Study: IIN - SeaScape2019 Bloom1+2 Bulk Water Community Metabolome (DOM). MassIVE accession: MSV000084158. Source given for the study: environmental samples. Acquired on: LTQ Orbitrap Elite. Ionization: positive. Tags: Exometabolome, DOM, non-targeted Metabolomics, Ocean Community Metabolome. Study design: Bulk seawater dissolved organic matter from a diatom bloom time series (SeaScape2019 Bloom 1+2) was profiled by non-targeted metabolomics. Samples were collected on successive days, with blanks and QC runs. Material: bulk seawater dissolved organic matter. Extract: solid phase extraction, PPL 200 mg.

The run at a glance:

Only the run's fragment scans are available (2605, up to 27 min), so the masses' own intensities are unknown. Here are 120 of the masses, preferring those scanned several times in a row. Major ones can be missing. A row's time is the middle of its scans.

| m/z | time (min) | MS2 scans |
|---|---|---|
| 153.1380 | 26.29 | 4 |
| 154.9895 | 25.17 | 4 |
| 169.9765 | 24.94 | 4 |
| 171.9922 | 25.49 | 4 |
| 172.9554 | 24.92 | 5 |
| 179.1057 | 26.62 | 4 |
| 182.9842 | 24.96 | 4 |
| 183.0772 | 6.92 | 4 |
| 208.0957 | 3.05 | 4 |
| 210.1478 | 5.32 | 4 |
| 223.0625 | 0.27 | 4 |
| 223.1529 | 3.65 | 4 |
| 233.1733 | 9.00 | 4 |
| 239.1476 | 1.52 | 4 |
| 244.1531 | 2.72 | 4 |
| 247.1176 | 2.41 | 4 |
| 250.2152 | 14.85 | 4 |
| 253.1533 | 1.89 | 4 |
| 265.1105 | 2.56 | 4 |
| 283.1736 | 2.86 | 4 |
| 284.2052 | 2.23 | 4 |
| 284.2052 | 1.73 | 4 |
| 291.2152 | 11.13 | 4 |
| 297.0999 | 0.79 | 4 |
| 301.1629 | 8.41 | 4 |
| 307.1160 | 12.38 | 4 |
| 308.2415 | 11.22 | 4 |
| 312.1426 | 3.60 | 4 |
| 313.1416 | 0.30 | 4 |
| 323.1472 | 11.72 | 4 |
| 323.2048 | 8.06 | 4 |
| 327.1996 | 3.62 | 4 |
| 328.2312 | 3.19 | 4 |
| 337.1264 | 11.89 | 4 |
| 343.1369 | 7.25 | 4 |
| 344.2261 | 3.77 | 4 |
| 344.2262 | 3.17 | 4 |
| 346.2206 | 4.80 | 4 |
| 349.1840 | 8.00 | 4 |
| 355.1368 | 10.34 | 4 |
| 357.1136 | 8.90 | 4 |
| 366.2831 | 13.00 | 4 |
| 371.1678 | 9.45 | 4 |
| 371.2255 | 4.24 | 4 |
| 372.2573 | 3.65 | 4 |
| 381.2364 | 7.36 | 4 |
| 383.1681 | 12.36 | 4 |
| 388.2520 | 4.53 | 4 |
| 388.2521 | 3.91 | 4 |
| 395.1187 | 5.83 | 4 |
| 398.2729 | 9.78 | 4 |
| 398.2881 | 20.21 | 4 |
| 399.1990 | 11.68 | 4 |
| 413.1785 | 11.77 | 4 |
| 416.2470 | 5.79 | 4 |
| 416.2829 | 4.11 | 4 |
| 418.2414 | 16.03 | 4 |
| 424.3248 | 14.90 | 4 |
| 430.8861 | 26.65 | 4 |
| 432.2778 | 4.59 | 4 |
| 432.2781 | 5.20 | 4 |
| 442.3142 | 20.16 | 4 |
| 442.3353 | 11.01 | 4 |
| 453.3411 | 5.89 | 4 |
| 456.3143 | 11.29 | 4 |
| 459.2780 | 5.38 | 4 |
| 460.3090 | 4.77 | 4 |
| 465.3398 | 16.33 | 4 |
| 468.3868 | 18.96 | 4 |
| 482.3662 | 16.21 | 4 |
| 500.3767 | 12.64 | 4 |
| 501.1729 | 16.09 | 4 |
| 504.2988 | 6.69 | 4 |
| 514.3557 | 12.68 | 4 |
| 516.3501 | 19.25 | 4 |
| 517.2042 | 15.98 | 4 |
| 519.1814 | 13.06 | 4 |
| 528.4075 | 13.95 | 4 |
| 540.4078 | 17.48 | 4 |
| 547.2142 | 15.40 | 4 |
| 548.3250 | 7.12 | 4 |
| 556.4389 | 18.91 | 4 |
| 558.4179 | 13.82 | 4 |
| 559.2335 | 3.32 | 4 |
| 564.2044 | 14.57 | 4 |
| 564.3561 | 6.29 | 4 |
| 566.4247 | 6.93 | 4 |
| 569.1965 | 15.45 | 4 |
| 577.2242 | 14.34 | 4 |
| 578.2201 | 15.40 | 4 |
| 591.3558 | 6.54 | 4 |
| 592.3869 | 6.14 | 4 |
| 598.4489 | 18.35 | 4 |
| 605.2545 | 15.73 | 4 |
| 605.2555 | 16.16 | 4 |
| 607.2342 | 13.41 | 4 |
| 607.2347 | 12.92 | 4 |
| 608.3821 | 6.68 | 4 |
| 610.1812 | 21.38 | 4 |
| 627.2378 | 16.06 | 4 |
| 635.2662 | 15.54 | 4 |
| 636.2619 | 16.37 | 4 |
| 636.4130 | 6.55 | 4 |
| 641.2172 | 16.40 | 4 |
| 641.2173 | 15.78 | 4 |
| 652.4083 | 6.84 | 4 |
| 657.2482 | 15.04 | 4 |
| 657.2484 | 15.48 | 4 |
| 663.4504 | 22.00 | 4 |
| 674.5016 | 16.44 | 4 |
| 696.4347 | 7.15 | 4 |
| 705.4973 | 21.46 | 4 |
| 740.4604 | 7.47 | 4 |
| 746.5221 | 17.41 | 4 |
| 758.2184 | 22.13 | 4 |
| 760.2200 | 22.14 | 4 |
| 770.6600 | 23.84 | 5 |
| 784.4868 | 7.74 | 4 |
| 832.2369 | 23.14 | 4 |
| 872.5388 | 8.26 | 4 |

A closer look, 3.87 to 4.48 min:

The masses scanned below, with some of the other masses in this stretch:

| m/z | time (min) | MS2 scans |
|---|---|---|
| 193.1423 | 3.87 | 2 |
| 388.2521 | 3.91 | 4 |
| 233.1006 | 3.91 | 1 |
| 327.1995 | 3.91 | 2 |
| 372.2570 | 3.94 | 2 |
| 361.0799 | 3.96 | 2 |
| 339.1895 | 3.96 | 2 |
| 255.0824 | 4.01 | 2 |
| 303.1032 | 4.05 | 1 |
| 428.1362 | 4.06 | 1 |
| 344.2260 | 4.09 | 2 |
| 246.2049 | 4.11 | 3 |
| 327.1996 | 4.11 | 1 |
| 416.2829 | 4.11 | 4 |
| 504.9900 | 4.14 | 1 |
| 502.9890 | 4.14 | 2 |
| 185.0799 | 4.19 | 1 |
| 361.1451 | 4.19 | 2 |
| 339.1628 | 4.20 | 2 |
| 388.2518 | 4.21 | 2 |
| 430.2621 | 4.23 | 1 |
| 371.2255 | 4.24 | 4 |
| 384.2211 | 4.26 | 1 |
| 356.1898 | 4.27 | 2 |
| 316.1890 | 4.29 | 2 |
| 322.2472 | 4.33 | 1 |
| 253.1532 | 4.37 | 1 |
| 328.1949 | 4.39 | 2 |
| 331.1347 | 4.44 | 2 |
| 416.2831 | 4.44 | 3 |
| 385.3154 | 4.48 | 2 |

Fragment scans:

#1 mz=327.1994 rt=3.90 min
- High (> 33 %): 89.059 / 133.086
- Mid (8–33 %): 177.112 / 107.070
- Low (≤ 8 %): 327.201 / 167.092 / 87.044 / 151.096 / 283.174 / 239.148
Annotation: Composition C14H31O8+; not identified further.
Fragment ions:
- 327.201 C14H31O8+ (precursor)
- 177.112 C8H17O4+
- 133.086 C6H13O3+
- 107.070 C4H11O3+
- 89.059 C4H9O2+

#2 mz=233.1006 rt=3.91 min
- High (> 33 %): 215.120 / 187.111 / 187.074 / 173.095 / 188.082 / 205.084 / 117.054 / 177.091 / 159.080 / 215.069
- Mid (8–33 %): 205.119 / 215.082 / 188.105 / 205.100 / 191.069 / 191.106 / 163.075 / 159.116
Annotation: Best ion formula, uncertain: C10H17O6+. Another ion of the same compound would help confirm this.

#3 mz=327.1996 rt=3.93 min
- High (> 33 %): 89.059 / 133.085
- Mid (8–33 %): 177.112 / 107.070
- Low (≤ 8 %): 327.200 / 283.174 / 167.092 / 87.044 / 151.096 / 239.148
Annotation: Composition C14H31O8+; not identified further.
Fragment ions:
- 327.200 C14H31O8+ (precursor)
- 177.112 C8H17O4+
- 133.085 C6H13O3+
- 107.070 C4H11O3+
- 89.059 C4H9O2+

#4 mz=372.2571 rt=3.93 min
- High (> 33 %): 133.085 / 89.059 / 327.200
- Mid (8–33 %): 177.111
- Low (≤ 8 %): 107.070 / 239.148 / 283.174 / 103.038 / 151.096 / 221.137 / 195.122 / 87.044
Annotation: C16H38NO8+; most likely C16H34O8 as [M+NH4]+. No structure assigned.
Fragment ions:
- 327.200 C14H31O8+ loss of C2H7N
- 283.174 C12H27O7+ loss of C4H11NO
- 239.148 C10H23O6+
- 177.111 C8H17O4+
- 133.085 C6H13O3+
- 107.070 C4H11O3+
- 89.059 C4H9O2+
Structure candidates for C16H34O8 [M+NH4]+, most likely first:
- 20% CCOCCOCCOCCOCCOCCOCCOCCO
- 80% something else

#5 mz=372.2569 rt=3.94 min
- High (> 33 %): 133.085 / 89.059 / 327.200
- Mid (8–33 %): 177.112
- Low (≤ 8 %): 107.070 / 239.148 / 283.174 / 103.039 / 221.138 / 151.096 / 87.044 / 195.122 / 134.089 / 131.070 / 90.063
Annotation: C16H38NO8+; most likely C16H34O8 as [M+NH4]+. No structure assigned. Class: Organooxygen compounds.
Fragment ions:
- 327.200 C14H31O8+ loss of C2H7N
- 283.174 C12H27O7+ loss of C4H11NO
- 239.148 C10H23O6+
- 177.112 C8H17O4+
- 133.085 C6H13O3+
- 107.070 C4H11O3+
- 89.059 C4H9O2+
Structure candidates for C16H34O8 [M+NH4]+, most likely first:
- 20% CCOCCOCCOCCOCCOCCOCCOCCO
- 80% something else

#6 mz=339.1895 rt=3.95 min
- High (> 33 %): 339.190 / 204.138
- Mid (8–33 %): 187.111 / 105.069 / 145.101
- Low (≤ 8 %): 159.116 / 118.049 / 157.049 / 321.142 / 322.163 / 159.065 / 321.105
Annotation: Ion C17H27N2O5+; neutral C17H26N2O5, RDBE 6; structure open.
Fragment ions:
- 339.190 C17H27N2O5+ (precursor)
- 322.163 C17H24NO5+ loss of NH3
- 204.138 C13H18NO+
- 187.111 C13H15O+
- 159.116 C12H15+
- 157.049 C7H9O4+
- 145.101 C11H13+
- 118.049 C4H8NO3+
- 105.069 C8H9+

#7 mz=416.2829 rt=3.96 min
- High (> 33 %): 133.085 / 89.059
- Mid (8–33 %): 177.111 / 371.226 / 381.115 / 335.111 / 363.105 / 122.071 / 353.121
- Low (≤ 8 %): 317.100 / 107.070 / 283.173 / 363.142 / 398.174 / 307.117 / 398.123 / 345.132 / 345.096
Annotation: C18H42NO9+; most likely C18H38O9 as [M+NH4]+. No structure assigned. Class: Organooxygen compounds.
Fragment ions:
- 371.226 C16H35O9+ loss of C2H7N
- 177.111 C8H17O4+
- 133.085 C6H13O3+
- 107.070 C4H11O3+
- 89.059 C4H9O2+

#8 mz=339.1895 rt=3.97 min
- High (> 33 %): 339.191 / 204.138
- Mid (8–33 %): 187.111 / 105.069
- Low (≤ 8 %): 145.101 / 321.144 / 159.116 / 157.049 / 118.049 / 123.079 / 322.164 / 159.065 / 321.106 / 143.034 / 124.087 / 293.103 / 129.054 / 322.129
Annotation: Ion C17H27N2O5+; neutral C17H26N2O5, RDBE 6; structure open.
Fragment ions:
- 339.191 C17H27N2O5+ (precursor)
- 204.138 C13H18NO+
- 187.111 C13H15O+
- 159.116 C12H15+
- 157.049 C7H9O4+
- 145.101 C11H13+
- 118.049 C4H8NO3+
- 105.069 C8H9+

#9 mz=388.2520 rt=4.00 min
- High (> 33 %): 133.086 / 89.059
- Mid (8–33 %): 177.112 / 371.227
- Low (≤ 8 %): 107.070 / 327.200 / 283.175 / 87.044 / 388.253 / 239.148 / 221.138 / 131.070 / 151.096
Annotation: [M+NH4]+ of C16H34O9: Octaethylene glycol, OCCOCCOCCOCCOCCOCCOCCOCCO. Class: Organooxygen compounds.
Fragment ions:
- 388.253 C16H38NO9+ (precursor)
- 371.227 C16H35O9+ loss of NH3
- 327.200 C14H31O8+ loss of C2H7NO
- 177.112 C8H17O4+
- 133.086 C6H13O3+
- 107.070 C4H11O3+
- 89.059 C4H9O2+
Structure candidates for C16H34O9 [M+NH4]+, most likely first:
- 90% Octaethylene glycol, OCCOCCOCCOCCOCCOCCOCCOCCO
- 10% something else

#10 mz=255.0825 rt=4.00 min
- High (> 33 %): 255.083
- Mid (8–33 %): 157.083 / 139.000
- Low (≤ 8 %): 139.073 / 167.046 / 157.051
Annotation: C10H16NaO6+; most likely C10H16O6 as [M+Na]+. No structure assigned.
Fragment ions:
- 255.083 C10H16NaO6+ (precursor)
- 157.083 C6H14NaO3+ loss of C4H2O3
- 139.073 C6H12NaO2+
- 139.000 C4H4NaO4+
Structure candidates for C10H16O6 [M+Na]+, most likely first:
- 14% 4-[2,2-bis(hydroxymethyl)butoxy]-4-oxobut-2-enoic acid, CCC(CO)(CO)COC(=O)C=CC(=O)O
- 7% 4-[2-(2-hydroxypropoxy)propoxy]-4-oxobut-2-enoic acid, CC(O)COC(C)COC(=O)C=CC(=O)O
- 4% COCC(C)(COC)OC(=O)C=CC(=O)O
- 75% something else

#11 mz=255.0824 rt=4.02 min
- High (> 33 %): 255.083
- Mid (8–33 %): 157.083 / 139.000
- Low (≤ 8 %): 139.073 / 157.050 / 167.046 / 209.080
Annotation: C10H16NaO6+; most likely C10H16O6 as [M+Na]+. No structure assigned.
Fragment ions:
- 255.083 C10H16NaO6+ (precursor)
- 157.083 C6H14NaO3+ loss of C4H2O3
- 139.073 C6H12NaO2+
- 139.000 C4H4NaO4+
Structure candidates for C10H16O6 [M+Na]+, most likely first:
- 14% 4-[2,2-bis(hydroxymethyl)butoxy]-4-oxobut-2-enoic acid, CCC(CO)(CO)COC(=O)C=CC(=O)O
- 7% 4-[2-(2-hydroxypropoxy)propoxy]-4-oxobut-2-enoic acid, CC(O)COC(C)COC(=O)C=CC(=O)O
- 4% COCC(C)(COC)OC(=O)C=CC(=O)O
- 75% something else

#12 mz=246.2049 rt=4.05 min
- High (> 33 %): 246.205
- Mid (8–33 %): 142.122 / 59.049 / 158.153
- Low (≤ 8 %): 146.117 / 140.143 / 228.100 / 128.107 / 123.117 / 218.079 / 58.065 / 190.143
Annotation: Composition C13H28NO3+; not identified further.
Fragment ions:
- 246.205 C13H28NO3+ (precursor)
- 158.153 C9H20NO+ loss of C4H8O2
- 146.117 C7H16NO2+
- 142.122 C8H16NO+
- 140.143 C9H18N+
- 128.107 C7H14NO+
- 59.049 C3H7O+

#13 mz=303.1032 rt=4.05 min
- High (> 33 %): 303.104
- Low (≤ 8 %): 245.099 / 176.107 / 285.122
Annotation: Best ion formula, uncertain: C11H20NaO8+.
Fragment ions:
- 303.104 C11H20NaO8+ (precursor)
- 245.099 C9H18NaO6+ loss of C2H2O2

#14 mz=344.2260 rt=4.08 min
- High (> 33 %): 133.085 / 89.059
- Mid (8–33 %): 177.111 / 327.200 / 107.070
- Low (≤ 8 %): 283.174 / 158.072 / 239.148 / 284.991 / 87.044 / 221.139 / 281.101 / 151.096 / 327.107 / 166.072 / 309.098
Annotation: [M+NH4]+ of C14H30O8: heptaethylene glycol, OCCOCCOCCOCCOCCOCCOCCO.
Fragment ions:
- 327.200 C14H31O8+ loss of NH3
- 283.174 C12H27O7+ loss of C2H7NO
- 239.148 C10H23O6+
- 177.111 C8H17O4+
- 133.085 C6H13O3+
- 107.070 C4H11O3+
- 89.059 C4H9O2+
Structure candidates for C14H30O8 [M+NH4]+, most likely first:
- 94% heptaethylene glycol, OCCOCCOCCOCCOCCOCCOCCO
- 6% something else

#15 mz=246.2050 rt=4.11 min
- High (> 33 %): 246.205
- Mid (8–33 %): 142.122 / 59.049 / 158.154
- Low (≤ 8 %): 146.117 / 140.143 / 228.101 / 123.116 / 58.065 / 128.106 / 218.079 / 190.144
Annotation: Composition C13H28NO3+; not identified further.
Fragment ions:
- 246.205 C13H28NO3+ (precursor)
- 158.154 C9H20NO+ loss of C4H8O2
- 146.117 C7H16NO2+
- 142.122 C8H16NO+
- 140.143 C9H18N+
- 59.049 C3H7O+

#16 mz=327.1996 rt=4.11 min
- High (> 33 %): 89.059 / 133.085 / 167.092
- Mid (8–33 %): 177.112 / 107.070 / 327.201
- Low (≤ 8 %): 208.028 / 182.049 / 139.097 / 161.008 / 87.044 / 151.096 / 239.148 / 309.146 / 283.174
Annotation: Appears at about the same time as scan 14, and the two masses fit one molecule, C14H30O8, as [M+NH4]+ there and [M+H]+ here. [M+H]+ of C14H30O8, probably heptaethylene glycol, OCCOCCOCCOCCOCCOCCOCCO.
Fragment ions:
- 327.201 C14H31O8+ (precursor)
- 177.112 C8H17O4+
- 133.085 C6H13O3+
- 107.070 C4H11O3+
- 89.059 C4H9O2+
Structure candidates for C14H30O8 [M+H]+, most likely first:
- 83% heptaethylene glycol, OCCOCCOCCOCCOCCOCCOCCO
- 17% something else

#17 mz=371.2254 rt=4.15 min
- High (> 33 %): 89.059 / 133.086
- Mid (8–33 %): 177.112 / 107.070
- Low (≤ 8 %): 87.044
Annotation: Composition C16H35O9+; not identified further.
Fragment ions:
- 177.112 C8H17O4+
- 133.086 C6H13O3+
- 107.070 C4H11O3+
- 89.059 C4H9O2+
- 87.044 C4H7O2+

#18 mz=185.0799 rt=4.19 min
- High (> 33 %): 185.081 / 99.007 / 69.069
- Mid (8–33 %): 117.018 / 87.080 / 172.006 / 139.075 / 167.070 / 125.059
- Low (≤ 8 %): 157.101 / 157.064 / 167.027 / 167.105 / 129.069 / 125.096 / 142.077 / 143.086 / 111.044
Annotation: Composition C9H13O4+; not identified further.
Fragment ions:
- 185.081 C9H13O4+ (precursor)
- 167.070 C9H11O3+ loss of H2O
- 139.075 C8H11O2+ loss of CH2O2
- 125.059 C7H9O2+ loss of C2H4O2
- 117.018 C4H5O4+ loss of C5H8
- 99.007 C4H3O3+ loss of C5H10O
- 87.080 C5H11O+ loss of C4H2O3
- 69.069 C5H9+

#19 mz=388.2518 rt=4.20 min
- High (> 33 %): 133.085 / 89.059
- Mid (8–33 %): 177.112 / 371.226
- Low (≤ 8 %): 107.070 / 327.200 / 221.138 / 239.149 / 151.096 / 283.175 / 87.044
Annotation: [M+NH4]+ of C16H34O9: Octaethylene glycol, OCCOCCOCCOCCOCCOCCOCCOCCO.
Fragment ions:
- 371.226 C16H35O9+ loss of NH3
- 327.200 C14H31O8+ loss of C2H7NO
- 177.112 C8H17O4+
- 133.085 C6H13O3+
- 107.070 C4H11O3+
- 89.059 C4H9O2+
Structure candidates for C16H34O9 [M+NH4]+, most likely first:
- 90% Octaethylene glycol, OCCOCCOCCOCCOCCOCCOCCOCCO
- 10% something else

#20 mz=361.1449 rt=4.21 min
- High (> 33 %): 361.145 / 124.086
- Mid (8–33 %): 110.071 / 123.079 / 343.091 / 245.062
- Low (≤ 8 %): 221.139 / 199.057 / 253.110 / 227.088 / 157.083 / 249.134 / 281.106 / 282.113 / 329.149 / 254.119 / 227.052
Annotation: Best ion formula, uncertain: C14H26NaO9+.
Fragment ions:
- 361.145 C14H26NaO9+ (precursor)
- 245.062 C8H14NaO7+
- 227.088 C9H16NaO5+
- 199.057 C7H12NaO5+

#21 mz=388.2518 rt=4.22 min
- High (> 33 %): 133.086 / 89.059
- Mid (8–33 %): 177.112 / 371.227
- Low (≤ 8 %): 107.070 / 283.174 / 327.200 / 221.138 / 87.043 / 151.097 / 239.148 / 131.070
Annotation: [M+NH4]+ of C16H34O9: Octaethylene glycol, OCCOCCOCCOCCOCCOCCOCCOCCO. Class: Organooxygen compounds.
Fragment ions:
- 371.227 C16H35O9+ loss of NH3
- 177.112 C8H17O4+
- 133.086 C6H13O3+
- 107.070 C4H11O3+
- 89.059 C4H9O2+
Structure candidates for C16H34O9 [M+NH4]+, most likely first:
- 90% Octaethylene glycol, OCCOCCOCCOCCOCCOCCOCCOCCO
- 10% something else

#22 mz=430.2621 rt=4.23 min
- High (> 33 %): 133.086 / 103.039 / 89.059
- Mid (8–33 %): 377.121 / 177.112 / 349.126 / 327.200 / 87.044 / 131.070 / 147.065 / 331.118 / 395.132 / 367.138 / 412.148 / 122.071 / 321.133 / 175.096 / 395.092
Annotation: Tentatively CCOC(=O)COCCOCCOCCOCCOCCOCCOCCO (C18H36O10, [M+NH4]+). This scan alone may not settle the call.
Fragment ions:
- 327.200 C14H31O8+
- 177.112 C8H17O4+
- 175.096 C8H15O4+
- 147.065 C6H11O4+
- 133.086 C6H13O3+
- 131.070 C6H11O3+
- 103.039 C4H7O3+
- 89.059 C4H9O2+
- 87.044 C4H7O2+
Structure candidates for C18H36O10 [M+NH4]+, most likely first:
- 63% CCOC(=O)COCCOCCOCCOCCOCCOCCOCCO
- 5% COC(=O)CCOCCOCCOCCOCCOCCOCCOCCO
- 32% something else

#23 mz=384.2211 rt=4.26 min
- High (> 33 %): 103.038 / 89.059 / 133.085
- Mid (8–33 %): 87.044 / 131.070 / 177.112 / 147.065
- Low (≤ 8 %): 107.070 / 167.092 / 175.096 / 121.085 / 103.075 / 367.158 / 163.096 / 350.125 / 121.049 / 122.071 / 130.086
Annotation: C16H34NO9+; most likely C16H30O9 as [M+NH4]+. No structure assigned.
Fragment ions:
- 177.112 C8H17O4+
- 175.096 C8H15O4+
- 147.065 C6H11O4+
- 133.085 C6H13O3+
- 131.070 C6H11O3+
- 121.085 C5H13O3+
- 107.070 C4H11O3+
- 103.038 C4H7O3+
- 89.059 C4H9O2+
- 87.044 C4H7O2+
Structure candidates for C16H30O9 [M+NH4]+, most likely first:
- 19% O=C1COCCOCCOCCOCCOCCOCCOCCO1 (in silico)
- 81% something else

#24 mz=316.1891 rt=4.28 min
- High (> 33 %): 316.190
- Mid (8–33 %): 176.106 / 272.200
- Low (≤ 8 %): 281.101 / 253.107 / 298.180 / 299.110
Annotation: Best ion formula, uncertain: C19H26NO3+.
Fragment ions:
- 316.190 C19H26NO3+ (precursor)
- 272.200 C18H26NO+ loss of CO2
- 176.106 C11H14NO+

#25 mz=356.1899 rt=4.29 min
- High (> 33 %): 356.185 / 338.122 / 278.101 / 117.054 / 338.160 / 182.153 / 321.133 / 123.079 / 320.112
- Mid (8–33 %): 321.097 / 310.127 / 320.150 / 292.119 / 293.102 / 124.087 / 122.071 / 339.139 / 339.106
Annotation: Small ions: 122.071 C6H8N3+, 117.054 C5H9O3+. No confident formula. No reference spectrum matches.

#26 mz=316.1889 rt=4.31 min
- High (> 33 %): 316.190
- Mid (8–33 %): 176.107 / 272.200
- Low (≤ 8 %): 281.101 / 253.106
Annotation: Best ion formula, uncertain: C19H26NO3+.
Fragment ions:
- 316.190 C19H26NO3+ (precursor)
- 272.200 C18H26NO+ loss of CO2
- 176.107 C11H14NO+

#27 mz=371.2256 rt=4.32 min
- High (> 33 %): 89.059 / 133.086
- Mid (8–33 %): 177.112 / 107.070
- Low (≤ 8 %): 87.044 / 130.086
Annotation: Elutes with scan 19, and together they fit one molecule, C16H34O9, as [M+NH4]+ there and [M+H]+ here. [M+H]+ of C16H34O9: Octaethylene glycol, OCCOCCOCCOCCOCCOCCOCCOCCO.
Fragment ions:
- 177.112 C8H17O4+
- 133.086 C6H13O3+
- 107.070 C4H11O3+
- 89.059 C4H9O2+
- 87.044 C4H7O2+
Structure candidates for C16H34O9 [M+H]+, most likely first:
- 92% Octaethylene glycol, OCCOCCOCCOCCOCCOCCOCCOCCO
- 8% something else

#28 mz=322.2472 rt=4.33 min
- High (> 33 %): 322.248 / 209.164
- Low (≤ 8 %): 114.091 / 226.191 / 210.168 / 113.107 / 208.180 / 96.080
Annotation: Best ion formula, uncertain: C18H32N3O2+.
Fragment ions:
- 322.248 C18H32N3O2+ (precursor)
- 226.191 C12H24N3O+ loss of C6H8O
- 209.164 C12H21N2O+
- 114.091 C6H12NO+
- 113.107 C6H13N2+

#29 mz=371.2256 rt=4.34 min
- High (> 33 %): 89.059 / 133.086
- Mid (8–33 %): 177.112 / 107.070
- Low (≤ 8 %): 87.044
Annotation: Appears at about the same time as scan 19, and together they fit one molecule, C16H34O9, as [M+NH4]+ there and [M+H]+ here. [M+H]+ of C16H34O9: Octaethylene glycol, OCCOCCOCCOCCOCCOCCOCCOCCO. Class: Organooxygen compounds.
Fragment ions:
- 177.112 C8H17O4+
- 133.086 C6H13O3+
- 107.070 C4H11O3+
- 89.059 C4H9O2+
- 87.044 C4H7O2+
Structure candidates for C16H34O9 [M+H]+, most likely first:
- 92% Octaethylene glycol, OCCOCCOCCOCCOCCOCCOCCOCCO
- 8% something else

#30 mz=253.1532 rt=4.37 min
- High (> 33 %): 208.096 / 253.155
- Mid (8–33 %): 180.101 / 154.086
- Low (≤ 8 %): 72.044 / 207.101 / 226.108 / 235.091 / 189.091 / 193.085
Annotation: C13H21N2O3+; most likely C13H20N2O3 as [M+H]+. No structure assigned.
Fragment ions:
- 253.155 C13H21N2O3+ (precursor)
- 208.096 C11H14NO3+ loss of C2H7N
- 207.101 C12H15O3+ loss of CH6N2
- 180.101 C10H14NO2+ loss of C3H7NO
- 154.086 C8H12NO2+ loss of C5H9NO
- 72.044 C3H6NO+
Structure candidates for C13H20N2O3 [M+H]+, most likely first:
- 6% COc1ccc(OC(=O)N(C)C)c(CN(C)C)c1
- 4% COc1ccc(CN(C)C)c(OC(=O)N(C)C)c1
- 90% something else

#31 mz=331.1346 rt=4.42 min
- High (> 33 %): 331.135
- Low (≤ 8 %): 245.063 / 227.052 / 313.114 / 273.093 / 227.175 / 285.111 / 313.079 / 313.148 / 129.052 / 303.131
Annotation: C13H24NaO8+; most likely C13H24O8 as [M+Na]+. No structure assigned.
Fragment ions:
- 331.135 C13H24NaO8+ (precursor)
- 273.093 C10H18NaO7+ loss of C3H6O
- 245.063 C8H14NaO7+ loss of C5H10O
- 227.052 C8H12NaO6+
- 129.052 C4H10NaO3+

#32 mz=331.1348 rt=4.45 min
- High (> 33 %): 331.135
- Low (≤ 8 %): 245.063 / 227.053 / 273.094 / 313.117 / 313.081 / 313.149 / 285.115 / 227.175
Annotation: C13H24NaO8+; most likely C13H24O8 as [M+Na]+. No structure assigned.
Fragment ions:
- 331.135 C13H24NaO8+ (precursor)
- 273.094 C10H18NaO7+ loss of C3H6O
- 245.063 C8H14NaO7+ loss of C5H10O
- 227.053 C8H12NaO6+

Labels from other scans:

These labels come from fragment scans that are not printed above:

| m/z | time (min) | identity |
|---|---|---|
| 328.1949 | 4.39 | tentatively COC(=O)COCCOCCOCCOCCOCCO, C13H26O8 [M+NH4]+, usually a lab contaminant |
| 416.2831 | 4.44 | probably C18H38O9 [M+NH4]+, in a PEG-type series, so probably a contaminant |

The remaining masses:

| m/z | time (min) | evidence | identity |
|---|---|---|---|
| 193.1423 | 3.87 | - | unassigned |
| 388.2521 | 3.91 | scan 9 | Octaethylene glycol, C16H34O9 [M+NH4]+, usually a lab contaminant |
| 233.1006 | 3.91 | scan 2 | tentatively C10H17O6+ |
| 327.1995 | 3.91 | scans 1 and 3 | C14H31O8+, in a PEG-type series, so probably a contaminant |
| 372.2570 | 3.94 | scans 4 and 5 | probably C16H34O8 [M+NH4]+, in a PEG-type series, so probably a contaminant |
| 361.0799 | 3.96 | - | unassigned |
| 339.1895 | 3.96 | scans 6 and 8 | C17H27N2O5+ |
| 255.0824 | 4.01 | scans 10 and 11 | probably C10H16O6 [M+Na]+ |
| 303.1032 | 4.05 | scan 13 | tentatively C11H20NaO8+ |
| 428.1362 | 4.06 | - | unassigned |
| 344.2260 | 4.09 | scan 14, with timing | probably [M+NH4]+ of the molecule that gives 327.1996 (likely heptaethylene glycol), usually a lab contaminant |
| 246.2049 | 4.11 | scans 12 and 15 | C13H28NO3+ |
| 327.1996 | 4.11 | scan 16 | likely heptaethylene glycol, C14H30O8 [M+H]+, usually a lab contaminant |
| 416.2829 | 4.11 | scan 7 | probably C18H38O9 [M+NH4]+, in a PEG-type series, so probably a contaminant |
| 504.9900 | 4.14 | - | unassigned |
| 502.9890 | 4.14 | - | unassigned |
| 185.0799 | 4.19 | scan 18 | C9H13O4+ |
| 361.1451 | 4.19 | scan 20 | tentatively C14H26NaO9+ |
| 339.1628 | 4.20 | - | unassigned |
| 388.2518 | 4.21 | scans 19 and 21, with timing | probably [M+NH4]+ of the molecule that gives 371.2255 (Octaethylene glycol), usually a lab contaminant |
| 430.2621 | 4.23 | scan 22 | tentatively CCOC(=O)COCCOCCOCCOCCOCCOCCOCCO, C18H36O10 [M+NH4]+, usually a lab contaminant |
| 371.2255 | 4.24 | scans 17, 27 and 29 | Octaethylene glycol, C16H34O9 [M+H]+, usually a lab contaminant |
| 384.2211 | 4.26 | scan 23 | probably C16H30O9 [M+NH4]+ |
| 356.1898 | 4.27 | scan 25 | unassigned |
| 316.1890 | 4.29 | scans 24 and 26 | tentatively C19H26NO3+ |
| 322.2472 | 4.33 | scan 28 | tentatively C18H32N3O2+ |
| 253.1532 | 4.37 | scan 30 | probably C13H20N2O3 [M+H]+ |
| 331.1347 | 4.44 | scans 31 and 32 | probably C13H24O8 [M+Na]+ |
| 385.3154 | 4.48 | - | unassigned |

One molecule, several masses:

- At 4.11 min, 2 masses probably come from one molecule, likely heptaethylene glycol (C14H30O8), usually a lab contaminant: 327.1996 [M+H]+ and 344.2260 [M+NH4]+.
- At 4.24 min, 2 masses probably come from one molecule, Octaethylene glycol (C16H34O9), usually a lab contaminant: 371.2255 [M+H]+ and 388.2518 [M+NH4]+.